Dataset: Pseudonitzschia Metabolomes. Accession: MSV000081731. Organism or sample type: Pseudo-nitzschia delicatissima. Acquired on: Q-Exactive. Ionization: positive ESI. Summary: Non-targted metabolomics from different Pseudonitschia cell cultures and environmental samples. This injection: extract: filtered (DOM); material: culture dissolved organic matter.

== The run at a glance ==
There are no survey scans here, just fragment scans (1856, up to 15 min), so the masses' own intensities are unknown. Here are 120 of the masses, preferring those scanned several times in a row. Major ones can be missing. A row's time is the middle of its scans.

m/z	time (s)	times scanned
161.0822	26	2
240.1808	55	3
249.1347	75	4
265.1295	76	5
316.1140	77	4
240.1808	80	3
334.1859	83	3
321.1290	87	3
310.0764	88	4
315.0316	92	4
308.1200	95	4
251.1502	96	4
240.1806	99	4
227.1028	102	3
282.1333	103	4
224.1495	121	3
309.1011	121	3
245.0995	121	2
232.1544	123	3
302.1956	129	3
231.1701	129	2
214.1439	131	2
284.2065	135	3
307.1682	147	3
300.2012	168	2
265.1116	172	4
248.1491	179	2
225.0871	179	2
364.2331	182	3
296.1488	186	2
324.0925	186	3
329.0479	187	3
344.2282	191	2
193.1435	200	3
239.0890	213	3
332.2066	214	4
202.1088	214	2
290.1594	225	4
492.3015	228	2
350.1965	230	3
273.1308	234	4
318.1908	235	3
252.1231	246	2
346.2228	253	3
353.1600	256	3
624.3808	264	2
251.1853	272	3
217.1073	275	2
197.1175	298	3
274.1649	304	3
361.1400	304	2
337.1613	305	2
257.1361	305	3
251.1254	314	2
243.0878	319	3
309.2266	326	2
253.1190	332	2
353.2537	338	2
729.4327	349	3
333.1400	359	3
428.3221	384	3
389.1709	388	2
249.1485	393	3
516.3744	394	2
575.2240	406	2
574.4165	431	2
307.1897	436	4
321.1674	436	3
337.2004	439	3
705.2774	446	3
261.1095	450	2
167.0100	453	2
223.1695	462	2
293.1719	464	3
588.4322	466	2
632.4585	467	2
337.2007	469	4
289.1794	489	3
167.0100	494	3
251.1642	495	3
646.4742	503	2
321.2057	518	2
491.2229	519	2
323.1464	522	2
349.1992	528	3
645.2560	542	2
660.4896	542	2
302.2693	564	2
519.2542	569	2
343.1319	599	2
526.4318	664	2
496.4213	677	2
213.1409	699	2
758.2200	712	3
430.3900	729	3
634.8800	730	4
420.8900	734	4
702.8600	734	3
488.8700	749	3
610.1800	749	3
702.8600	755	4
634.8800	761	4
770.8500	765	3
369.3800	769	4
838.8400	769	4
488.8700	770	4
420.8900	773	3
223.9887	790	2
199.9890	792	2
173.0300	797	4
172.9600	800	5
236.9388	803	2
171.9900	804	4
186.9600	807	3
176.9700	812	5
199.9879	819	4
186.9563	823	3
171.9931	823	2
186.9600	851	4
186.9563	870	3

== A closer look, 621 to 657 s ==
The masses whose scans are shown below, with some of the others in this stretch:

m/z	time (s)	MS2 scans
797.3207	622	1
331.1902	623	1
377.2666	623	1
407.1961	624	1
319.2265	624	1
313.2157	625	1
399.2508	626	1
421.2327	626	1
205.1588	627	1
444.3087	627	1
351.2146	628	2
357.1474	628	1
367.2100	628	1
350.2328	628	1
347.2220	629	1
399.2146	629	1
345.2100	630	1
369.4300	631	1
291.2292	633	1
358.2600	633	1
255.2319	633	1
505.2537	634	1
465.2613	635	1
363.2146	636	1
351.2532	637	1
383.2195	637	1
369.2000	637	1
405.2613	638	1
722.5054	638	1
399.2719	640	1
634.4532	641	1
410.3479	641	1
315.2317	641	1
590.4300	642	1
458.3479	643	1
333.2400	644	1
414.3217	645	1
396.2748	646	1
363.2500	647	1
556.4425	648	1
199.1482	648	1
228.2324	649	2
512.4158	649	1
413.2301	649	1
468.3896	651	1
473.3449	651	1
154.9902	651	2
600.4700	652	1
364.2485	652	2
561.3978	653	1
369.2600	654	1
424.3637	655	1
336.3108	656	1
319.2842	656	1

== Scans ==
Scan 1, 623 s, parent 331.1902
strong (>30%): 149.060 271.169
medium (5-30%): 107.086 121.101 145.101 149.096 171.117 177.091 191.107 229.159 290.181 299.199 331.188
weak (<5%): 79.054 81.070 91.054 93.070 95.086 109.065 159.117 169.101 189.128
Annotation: Ion C20H27O4+, likely [M+H]+ of C20H26O4; structure open. (p = 0.81).
Annotated peaks: 79.054: C6H7+; 81.070: C6H9+; 91.054: C7H7+; 93.070: C7H9+; 95.086: C7H11+; 107.086: C8H11+; 109.065: C7H9O+; 121.101: C9H13+; 145.101: C11H13+; 149.060: C9H9O2+; 149.096: C10H13O+; 159.117: C12H15+; 169.101: C13H13+; 171.117: C13H15+; 177.091: C11H13O2+; 189.128: C13H17O+; 191.107: C12H15O2+; 229.159: C16H21O+; 271.169: C18H23O2+; 331.188: C20H27O4+ (precursor)

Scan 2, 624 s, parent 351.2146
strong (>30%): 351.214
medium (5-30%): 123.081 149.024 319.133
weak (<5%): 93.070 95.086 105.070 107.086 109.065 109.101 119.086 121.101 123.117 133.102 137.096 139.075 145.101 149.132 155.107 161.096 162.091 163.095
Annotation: Tentative composition C18H32NaO5+. The call may need more than this one scan. (p = 0.54).
Annotated peaks: 93.070: C7H9+; 95.086: C7H11+; 105.070: C8H9+; 107.086: C8H11+; 109.065: C7H9O+; 109.101: C8H13+; 119.086: C9H11+; 121.101: C9H13+; 123.081: C8H11O+; 123.117: C9H15+; 133.102: C10H13+; 137.096: C9H13O+; 139.075: C8H11O2+; 145.101: C11H13+; 149.132: C11H17+; 155.107: C9H15O2+; 161.096: C11H13O+; 351.214: C18H32NaO5+ (precursor)

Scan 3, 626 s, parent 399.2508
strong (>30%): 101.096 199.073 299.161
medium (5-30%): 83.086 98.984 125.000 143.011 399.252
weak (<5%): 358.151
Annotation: Putatively Tri(butoxyethyl)phosphate (C18H39O7P, [M+H]+): C(COCCCC)OP(=O)(OCCOCCCC)OCCOCCCC.
Annotated peaks: 83.086: C6H11+; 98.984: H4O4P+; 101.096: C6H13O+ (piece *CCOCCCC); 125.000: C2H6O4P+; 143.011: C2H8O5P+; 199.073: C6H16O5P+; 299.161: C12H28O6P+ (piece *OP(=O)(OCCOCCCC)OCCOCCCC); 399.252: C18H40O7P+ (precursor)

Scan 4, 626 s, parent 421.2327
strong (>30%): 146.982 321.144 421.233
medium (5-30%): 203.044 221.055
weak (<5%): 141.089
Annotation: Comes out with scan 3, and together they fit one molecule, C18H39O7P, as [M+H]+ there and [M+Na]+ here. The ion is then C18H39NaO7P+.
Possible structures for C18H39O7P [M+Na]+ (probability): Tri(butoxyethyl)phosphate, CCCCOCCOP(=O)(OCCOCCCC)OCCOCCCC: 0.17; other: 0.83
Annotated peaks: 141.089: C6H14NaO2+; 146.982: C2H5NaO4P+; 203.044: C6H13NaO4P+; 221.055: C6H15NaO5P+; 321.144: C12H27NaO6P+; 421.233: C18H39NaO7P+ (precursor)

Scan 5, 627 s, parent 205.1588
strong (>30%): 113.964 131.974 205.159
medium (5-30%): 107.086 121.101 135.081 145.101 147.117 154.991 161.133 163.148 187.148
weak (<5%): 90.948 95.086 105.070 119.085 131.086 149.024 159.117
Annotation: Composition C14H21O+; not identified further. Much of the strong signal is not assigned to this ion.

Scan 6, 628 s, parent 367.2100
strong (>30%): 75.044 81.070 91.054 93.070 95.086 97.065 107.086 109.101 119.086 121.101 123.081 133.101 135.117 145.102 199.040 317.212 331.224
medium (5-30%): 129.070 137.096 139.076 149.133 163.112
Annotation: Tentative composition C18H32NaO6+. A better scan would help confirm this. (p = 0.65).
Annotated peaks: 75.044: C3H7O2+; 81.070: C6H9+; 91.054: C7H7+; 93.070: C7H9+; 95.086: C7H11+; 97.065: C6H9O+; 107.086: C8H11+; 109.101: C8H13+; 119.086: C9H11+; 121.101: C9H13+; 123.081: C8H11O+; 129.070: C10H9+; 133.101: C10H13+; 135.117: C10H15+; 137.096: C9H13O+; 139.076: C8H11O2+; 145.102: C11H13+; 149.133: C11H17+; 163.112: C11H15O+

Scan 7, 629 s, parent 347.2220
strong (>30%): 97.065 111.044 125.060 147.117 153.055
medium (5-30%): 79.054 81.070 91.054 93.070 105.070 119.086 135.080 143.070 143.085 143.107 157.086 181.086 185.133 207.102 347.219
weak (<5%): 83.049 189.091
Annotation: Ion C21H31O4+, likely [M+H]+ of C21H30O4; structure open. (p = 0.78).
Annotated peaks: 79.054: C6H7+; 81.070: C6H9+; 83.049: C5H7O+; 91.054: C7H7+; 93.070: C7H9+; 97.065: C6H9O+; 105.070: C8H9+; 111.044: C6H7O2+; 119.086: C9H11+; 125.060: C7H9O2+; 135.080: C9H11O+; 143.070: C7H11O3+; 143.085: C11H11+; 143.107: C8H15O2+; 147.117: C11H15+; 153.055: C8H9O3+; 157.086: C8H13O3+; 181.086: C10H13O3+; 185.133: C14H17+; 189.091: C12H13O2+; 207.102: C12H15O3+; 347.219: C21H31O4+ (precursor)

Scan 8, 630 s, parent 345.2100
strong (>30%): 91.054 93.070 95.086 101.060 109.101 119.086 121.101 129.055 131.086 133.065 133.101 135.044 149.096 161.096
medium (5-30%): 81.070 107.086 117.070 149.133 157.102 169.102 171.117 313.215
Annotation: Fragments with one fitting formula: 171.117 C13H15+, 169.102 C13H13+, 157.102 C12H13+, 149.133 C11H17+, 133.101 C10H13+, 131.086 C10H11+, 129.055 C6H9O3+, 121.101 C9H13+, 119.086 C9H11+, 117.070 C9H9+, 109.101 C8H13+, 107.086 C8H11+, 101.060 C5H9O2+, 95.086 C7H11+, 93.070 C7H9+, 91.054 C7H7+, 81.070 C6H9+. Possible markers: 91.054 (benzyl or tropylium). Candidate ion formulas, none certain: C18H33O4S+, score 0.48. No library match.

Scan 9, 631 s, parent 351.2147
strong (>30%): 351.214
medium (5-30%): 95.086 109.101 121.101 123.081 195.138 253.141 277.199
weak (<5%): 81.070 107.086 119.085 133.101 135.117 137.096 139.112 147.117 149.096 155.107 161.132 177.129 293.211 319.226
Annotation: Tentative composition C18H32NaO5+. The call may need more than this one scan. (p = 0.60).
Annotated peaks: 81.070: C6H9+; 95.086: C7H11+; 107.086: C8H11+; 109.101: C8H13+; 119.085: C9H11+; 121.101: C9H13+; 123.081: C8H11O+; 133.101: C10H13+; 135.117: C10H15+; 137.096: C9H13O+; 139.112: C9H15O+; 147.117: C11H15+; 149.096: C10H13O+; 155.107: C9H15O2+; 161.132: C12H17+; 195.138: C12H19O2+; 253.141: C12H22NaO4+; 293.211: C18H29O3+; 351.214: C18H32NaO5+ (precursor)

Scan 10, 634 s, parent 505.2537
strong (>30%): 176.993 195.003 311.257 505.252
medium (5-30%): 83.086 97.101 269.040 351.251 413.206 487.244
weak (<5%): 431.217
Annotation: Lipid LPG 16:1 (C22H43O9P, [M+Na]+); chains and positions are not fixed. (p = 0.99).
Annotated peaks: 83.086: C6H11+; 97.101: C7H13+; 176.993: C3H7NaO5P+; 195.003: C3H9NaO6P+; 351.251: C19H36NaO4+; 413.206: C19H35NaO6P+; 431.217: C19H37NaO7P+; 487.244: C22H41NaO8P+; 505.252: C22H43NaO9P+ (precursor)

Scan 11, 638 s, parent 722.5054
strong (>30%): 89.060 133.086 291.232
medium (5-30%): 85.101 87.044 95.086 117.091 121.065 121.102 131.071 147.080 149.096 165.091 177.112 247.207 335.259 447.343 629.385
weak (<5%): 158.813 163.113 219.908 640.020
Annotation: [M+NH4]+ of C37H68O12; a weak lead is CCCCCCCCCc1ccc(OCCOCCOCCOCCOCCOCCOCCOCCOCCOCCOCCO)cc1 or something close to it. (p = 0.52). Class: Phenol ethers.
Possible structures for C37H68O12 [M+NH4]+ (probability): CCCCCCCCCc1ccc(OCCOCCOCCOCCOCCOCCOCCOCCOCCOCCOCCO)cc1: 0.37; CCCCCCC(C)(C)c1ccc(OCCOCCOCCOCCOCCOCCOCCOCCOCCOCCOCCO)cc1: 0.11; CCC(C)CCC(CC)c1ccc(OCCOCCOCCOCCOCCOCCOCCOCCOCCOCCOCCO)cc1: 0.06; other: 0.46
Annotated peaks: 85.101: C6H13+; 87.044: C4H7O2+; 89.060: C4H9O2+; 95.086: C7H11+; 117.091: C6H13O2+; 121.065: C8H9O+; 121.102: C9H13+; 131.071: C6H11O3+; 133.086: C6H13O3+; 147.080: C10H11O+; 149.096: C10H13O+; 163.113: C11H15O+; 165.091: C10H13O2+; 177.112: C8H17O4+; 247.207: C17H27O+; 291.232: C19H31O2+; 335.259: C21H35O3+

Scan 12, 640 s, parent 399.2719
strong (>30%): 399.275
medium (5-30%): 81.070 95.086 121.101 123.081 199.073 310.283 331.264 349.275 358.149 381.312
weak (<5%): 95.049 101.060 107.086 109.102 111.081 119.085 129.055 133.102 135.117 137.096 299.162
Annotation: Tentative composition C20H40NaO6+. Another ion of the same compound would help confirm this. (p = 0.54).
Annotated peaks: 81.070: C6H9+; 95.049: C6H7O+; 95.086: C7H11+; 101.060: C5H9O2+; 107.086: C8H11+; 109.102: C8H13+; 111.081: C7H11O+; 119.085: C9H11+; 121.101: C9H13+; 123.081: C8H11O+; 129.055: C6H9O3+; 133.102: C10H13+; 135.117: C10H15+; 137.096: C9H13O+; 399.275: C20H40NaO6+ (precursor)

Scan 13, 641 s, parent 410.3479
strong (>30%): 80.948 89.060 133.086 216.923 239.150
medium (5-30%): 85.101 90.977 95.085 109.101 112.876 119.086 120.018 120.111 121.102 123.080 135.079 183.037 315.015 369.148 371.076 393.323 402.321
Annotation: [M+NH4]+ of C21H44O6; a weak lead is 2-[2-[2-[2-(2-undecoxyethoxy)ethoxy]ethoxy]ethoxy]ethanol, CCCCCCCCCCCOCCOCCOCCOCCOCCO or something close to it. (p = 0.60). Class: Organooxygen compounds. A better scan would help confirm this.
Annotated peaks: 85.101: C6H13+; 95.085: C7H11+; 109.101: C8H13+; 119.086: C9H11+; 121.102: C9H13+; 123.080: C8H11O+; 239.150: C10H23O6+; 393.323: C21H45O6+

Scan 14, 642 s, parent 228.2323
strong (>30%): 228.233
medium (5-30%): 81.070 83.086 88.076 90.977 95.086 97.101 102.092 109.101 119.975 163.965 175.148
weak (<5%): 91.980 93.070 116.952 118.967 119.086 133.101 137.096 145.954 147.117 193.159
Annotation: Ion C14H30NO+, likely [M+H]+ of C14H29NO; structure open. (p = 0.94).
Possible structures for C14H29NO [M+H]+ (probability): Tetradecanamide, CCCCCCCCCCCCCC(N)=O: 0.17; NN-Dimethyllauramide, CCCCCCCCCCCC(=O)N(C)C: 0.04; other: 0.79
Annotated peaks: 81.070: C6H9+; 83.086: C6H11+; 88.076: C4H10NO+; 93.070: C7H9+; 95.086: C7H11+; 97.101: C7H13+; 102.092: C5H12NO+; 109.101: C8H13+; 228.233: C14H30NO+ (precursor)

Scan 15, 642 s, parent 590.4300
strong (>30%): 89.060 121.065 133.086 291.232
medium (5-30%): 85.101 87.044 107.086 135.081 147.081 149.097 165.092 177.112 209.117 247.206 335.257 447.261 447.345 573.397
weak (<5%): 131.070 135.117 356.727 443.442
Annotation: [M+NH4]+ of C31H56O9; a weak lead is CCCCCCCCCc1ccc(OCCOCCOCCOCCOCCOCCOCCOCCO)cc1 or something close to it. (p = 0.52). Class: Phenol ethers.
Possible structures for C31H56O9 [M+NH4]+ (probability): CCCCCCCCCc1ccc(OCCOCCOCCOCCOCCOCCOCCOCCO)cc1: 0.30; CCCCCCC(C)(C)c1ccc(OCCOCCOCCOCCOCCOCCOCCOCCO)cc1: 0.20; other: 0.50
Annotated peaks: 85.101: C6H13+; 87.044: C4H7O2+; 107.086: C8H11+; 121.065: C8H9O+; 131.070: C6H11O3+; 135.081: C9H11O+; 135.117: C10H15+; 147.081: C10H11O+; 149.097: C10H13O+; 165.092: C10H13O2+; 209.117: C12H17O3+; 247.206: C17H27O+; 291.232: C19H31O2+; 447.261: C22H39O9+

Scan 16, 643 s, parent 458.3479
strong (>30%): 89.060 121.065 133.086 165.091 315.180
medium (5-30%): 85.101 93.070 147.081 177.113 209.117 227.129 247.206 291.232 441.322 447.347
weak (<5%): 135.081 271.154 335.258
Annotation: Ion C25H48NO6+, likely [M+NH4]+ of C25H44O6; structure open. (p = 1.00). Class: Benzene and substituted derivatives.
Possible structures for C25H44O6 [M+NH4]+ (probability): CCCCCCC(C)(C)c1ccc(OCCOCCOCCOCCOCCO)cc1: 0.28; CCCCCCCCCc1ccc(OCCOCCOCCOCCOCCO)cc1: 0.14; other: 0.58
Annotated peaks: 85.101: C6H13+; 93.070: C7H9+; 121.065: C8H9O+; 135.081: C9H11O+; 147.081: C10H11O+; 165.091: C10H13O2+; 209.117: C12H17O3+; 227.129: C12H19O4+; 247.206: C17H27O+; 271.154: C14H23O5+; 315.180: C16H27O6+; 441.322: C25H45O6+

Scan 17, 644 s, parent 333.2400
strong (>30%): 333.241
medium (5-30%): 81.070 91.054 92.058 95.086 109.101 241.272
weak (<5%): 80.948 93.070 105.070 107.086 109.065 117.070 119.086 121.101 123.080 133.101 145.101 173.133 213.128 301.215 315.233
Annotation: A weak lead: FA 19:2;O, C19H34O3, [M+Na]+. (p = 0.56).
Annotated peaks: 81.070: C6H9+; 91.054: C7H7+; 93.070: C7H9+; 95.086: C7H11+; 105.070: C8H9+; 107.086: C8H11+; 109.065: C7H9O+; 109.101: C8H13+; 117.070: C9H9+; 119.086: C9H11+; 121.101: C9H13+; 123.080: C8H11O+; 133.101: C10H13+; 145.101: C11H13+; 173.133: C13H17+; 301.215: C18H30NaO2+; 333.241: C19H34NaO3+ (precursor)

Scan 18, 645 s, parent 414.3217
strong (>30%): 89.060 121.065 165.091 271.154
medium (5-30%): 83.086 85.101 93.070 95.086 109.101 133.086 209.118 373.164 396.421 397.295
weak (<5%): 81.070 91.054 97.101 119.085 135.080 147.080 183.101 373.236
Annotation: Ion C23H44NO5+, likely [M+NH4]+ of C23H40O5; structure open. (p = 0.97).
Annotated peaks: 81.070: C6H9+; 83.086: C6H11+; 85.101: C6H13+; 93.070: C7H9+; 95.086: C7H11+; 97.101: C7H13+; 109.101: C8H13+; 121.065: C8H9O+; 165.091: C10H13O2+; 209.118: C12H17O3+; 271.154: C14H23O5+; 397.295: C23H41O5+

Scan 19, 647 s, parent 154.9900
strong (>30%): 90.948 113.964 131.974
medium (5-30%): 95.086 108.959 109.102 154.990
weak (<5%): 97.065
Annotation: Probably not a sample metabolite as such: iron adduct ion, FeC4H7N2O+. (p = 0.92)

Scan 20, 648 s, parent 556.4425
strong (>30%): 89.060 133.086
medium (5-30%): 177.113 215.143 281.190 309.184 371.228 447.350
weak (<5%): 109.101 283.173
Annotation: Likely Octaethylene glycol monododecyl ether, CCCCCCCCCCCCOCCOCCOCCOCCOCCOCCOCCOCCO or a close isomer (C28H58O9, [M+NH4]+). (p = 0.72). Class: Organooxygen compounds.
Annotated peaks: 89.060: C4H9O2+; 109.101: C8H13+; 133.086: C6H13O3+; 177.113: C8H17O4+; 215.143: C15H19O+; 281.190: C20H25O+; 371.228: C16H35O9+

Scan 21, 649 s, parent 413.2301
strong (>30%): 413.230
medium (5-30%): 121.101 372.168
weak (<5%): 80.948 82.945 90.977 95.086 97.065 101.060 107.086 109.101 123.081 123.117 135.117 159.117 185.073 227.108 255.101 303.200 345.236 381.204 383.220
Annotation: Tentative composition C23H34NaO5+. A better scan would help confirm this.

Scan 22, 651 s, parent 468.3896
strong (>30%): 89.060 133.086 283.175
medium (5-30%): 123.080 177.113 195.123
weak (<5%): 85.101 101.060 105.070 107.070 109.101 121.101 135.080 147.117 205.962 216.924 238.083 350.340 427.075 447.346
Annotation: Ion C24H54NO7+, likely [M+NH4]+ of C24H50O7; structure open. (p = 0.82).
Possible structures for C24H50O7 [M+NH4]+ (probability): Hexaethylene glycol monododecyl ether, CCCCCCCCCCCCOCCOCCOCCOCCOCCOCCO: 0.38; CCCCCCCCCCC(C)OCCOCCOCCOCCOCCOCCO (in silico): 0.05; other: 0.57
Annotated peaks: 85.101: C6H13+; 105.070: C8H9+; 109.101: C8H13+; 121.101: C9H13+; 123.080: C8H11O+; 135.080: C9H11O+; 147.117: C11H15+; 195.123: C8H19O5+; 283.175: C12H27O7+

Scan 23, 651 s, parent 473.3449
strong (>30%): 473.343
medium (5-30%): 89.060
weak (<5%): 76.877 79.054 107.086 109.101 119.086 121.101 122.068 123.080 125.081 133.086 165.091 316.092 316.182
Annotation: Appears at about the same time as scan 22, and the two masses fit one molecule, C24H50O7, as [M+NH4]+ there and [M+Na]+ here. That would make the ion C24H50NaO7+.
Annotated peaks: 79.054: C6H7+; 107.086: C8H11+; 109.101: C8H13+; 119.086: C9H11+; 121.101: C9H13+; 123.080: C8H11O+; 165.091: C10H13O2+; 473.343: C24H50NaO7+ (precursor)

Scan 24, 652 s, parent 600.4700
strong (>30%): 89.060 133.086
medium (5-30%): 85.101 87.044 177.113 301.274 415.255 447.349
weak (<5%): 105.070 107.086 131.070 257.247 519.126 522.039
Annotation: Likely Polidocanol, CCCCCCCCCCCCOCCOCCOCCOCCOCCOCCOCCOCCOCCO or a close isomer (C30H62O10, [M+NH4]+). (p = 0.84). Class: Organooxygen compounds.
Annotated peaks: 85.101: C6H13+; 87.044: C4H7O2+; 89.060: C4H9O2+; 131.070: C6H11O3+; 133.086: C6H13O3+; 177.113: C8H17O4+; 301.274: C18H37O3+; 415.255: C18H39O10+

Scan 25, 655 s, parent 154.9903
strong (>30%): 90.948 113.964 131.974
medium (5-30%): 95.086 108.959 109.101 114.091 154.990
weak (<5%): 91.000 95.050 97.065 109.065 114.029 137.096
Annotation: Probably not a sample metabolite as such: iron adduct ion, FeC4H7N2O+. (p = 0.92)

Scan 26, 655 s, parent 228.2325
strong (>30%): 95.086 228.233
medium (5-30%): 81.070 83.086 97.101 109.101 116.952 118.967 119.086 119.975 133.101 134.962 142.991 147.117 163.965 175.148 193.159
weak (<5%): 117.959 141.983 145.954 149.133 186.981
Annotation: Composition C14H30NO+; not identified further.

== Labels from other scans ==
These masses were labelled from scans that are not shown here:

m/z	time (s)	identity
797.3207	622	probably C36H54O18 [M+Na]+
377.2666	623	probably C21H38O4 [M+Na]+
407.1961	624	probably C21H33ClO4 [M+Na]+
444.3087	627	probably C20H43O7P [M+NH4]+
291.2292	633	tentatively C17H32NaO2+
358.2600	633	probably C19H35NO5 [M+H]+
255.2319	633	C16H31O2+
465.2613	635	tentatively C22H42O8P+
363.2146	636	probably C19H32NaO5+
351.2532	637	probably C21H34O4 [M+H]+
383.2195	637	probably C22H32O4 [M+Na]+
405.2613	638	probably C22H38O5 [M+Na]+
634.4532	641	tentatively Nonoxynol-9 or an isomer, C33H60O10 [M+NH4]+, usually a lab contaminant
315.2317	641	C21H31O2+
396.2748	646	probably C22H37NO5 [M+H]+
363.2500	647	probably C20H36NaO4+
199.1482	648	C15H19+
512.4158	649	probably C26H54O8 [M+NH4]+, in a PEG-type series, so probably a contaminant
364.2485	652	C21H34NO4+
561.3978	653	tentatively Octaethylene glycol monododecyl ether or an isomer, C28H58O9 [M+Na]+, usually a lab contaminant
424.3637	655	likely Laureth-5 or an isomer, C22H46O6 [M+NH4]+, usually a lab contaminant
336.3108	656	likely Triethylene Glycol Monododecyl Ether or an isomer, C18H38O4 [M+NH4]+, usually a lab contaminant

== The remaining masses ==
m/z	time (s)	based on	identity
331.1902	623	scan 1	probably C20H26O4 [M+H]+
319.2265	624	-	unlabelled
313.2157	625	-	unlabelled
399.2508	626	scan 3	putatively Tri(butoxyethyl)phosphate, C18H39O7P [M+H]+, usually a lab contaminant
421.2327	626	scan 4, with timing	probably [M+Na]+ of the molecule that gives 399.2508 (putatively Tri(butoxyethyl)phosphate), usually a lab contaminant
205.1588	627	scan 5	probably C14H21O+ (the spectrum may be mixed)
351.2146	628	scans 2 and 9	tentatively C18H32NaO5+
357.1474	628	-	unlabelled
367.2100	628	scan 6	tentatively C18H32NaO6+
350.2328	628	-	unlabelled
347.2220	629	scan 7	probably C21H30O4 [M+H]+
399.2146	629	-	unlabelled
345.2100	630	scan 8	unlabelled
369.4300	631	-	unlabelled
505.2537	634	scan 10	LPG 16:1, C22H43O9P [M+Na]+
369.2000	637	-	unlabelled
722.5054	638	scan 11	tentatively CCCCCCCCCc1ccc(OCCOCCOCCOCCOCCOCCOCCOCCOCCOCCOCCO)cc1 or an isomer, C37H68O12 [M+NH4]+, usually a lab contaminant
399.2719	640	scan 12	tentatively C20H40NaO6+
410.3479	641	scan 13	tentatively 2-[2-[2-[2-(2-undecoxyethoxy)ethoxy]ethoxy]ethoxy]ethanol or an isomer, C21H44O6 [M+NH4]+, usually a lab contaminant
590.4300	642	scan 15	tentatively CCCCCCCCCc1ccc(OCCOCCOCCOCCOCCOCCOCCOCCO)cc1 or an isomer, C31H56O9 [M+NH4]+, usually a lab contaminant
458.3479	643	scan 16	probably C25H44O6 [M+NH4]+
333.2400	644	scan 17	tentatively FA 19:2;O, C19H34O3 [M+Na]+
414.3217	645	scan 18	probably C23H40O5 [M+NH4]+
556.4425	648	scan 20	likely Octaethylene glycol monododecyl ether or an isomer, C28H58O9 [M+NH4]+, usually a lab contaminant
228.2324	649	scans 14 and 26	probably C14H29NO [M+H]+
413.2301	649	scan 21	tentatively C23H34NaO5+
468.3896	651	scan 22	probably C24H50O7 [M+NH4]+, in a PEG-type series, so probably a contaminant
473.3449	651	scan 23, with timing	probably [M+Na]+ of the molecule that gives 468.3896 (C24H50O7), in a PEG-type series, so probably a contaminant
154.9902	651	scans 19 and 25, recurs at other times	probably an iron adduct ion (perhaps background, or a peak's tail)
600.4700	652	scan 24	likely Polidocanol or an isomer, C30H62O10 [M+NH4]+, usually a lab contaminant
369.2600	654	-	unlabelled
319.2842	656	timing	probably [M+H]+ of the molecule that gives 336.3108 (likely Triethylene Glycol Monododecyl Ether or an isomer), usually a lab contaminant

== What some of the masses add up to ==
- At 626 s, 2 masses probably come from one molecule, putatively Tri(butoxyethyl)phosphate (C18H39O7P), usually a lab contaminant: 399.2508 [M+H]+ and 421.2327 [M+Na]+.
- At 651 s, 2 masses probably come from one molecule, C24H50O7, in a PEG-type series, so probably a contaminant: 468.3896 [M+NH4]+ and 473.3449 [M+Na]+.
- At 656 s, 2 masses probably come from one molecule, likely Triethylene Glycol Monododecyl Ether or an isomer (C18H38O4), usually a lab contaminant: 336.3108 [M+NH4]+ and 319.2842 [M+H]+.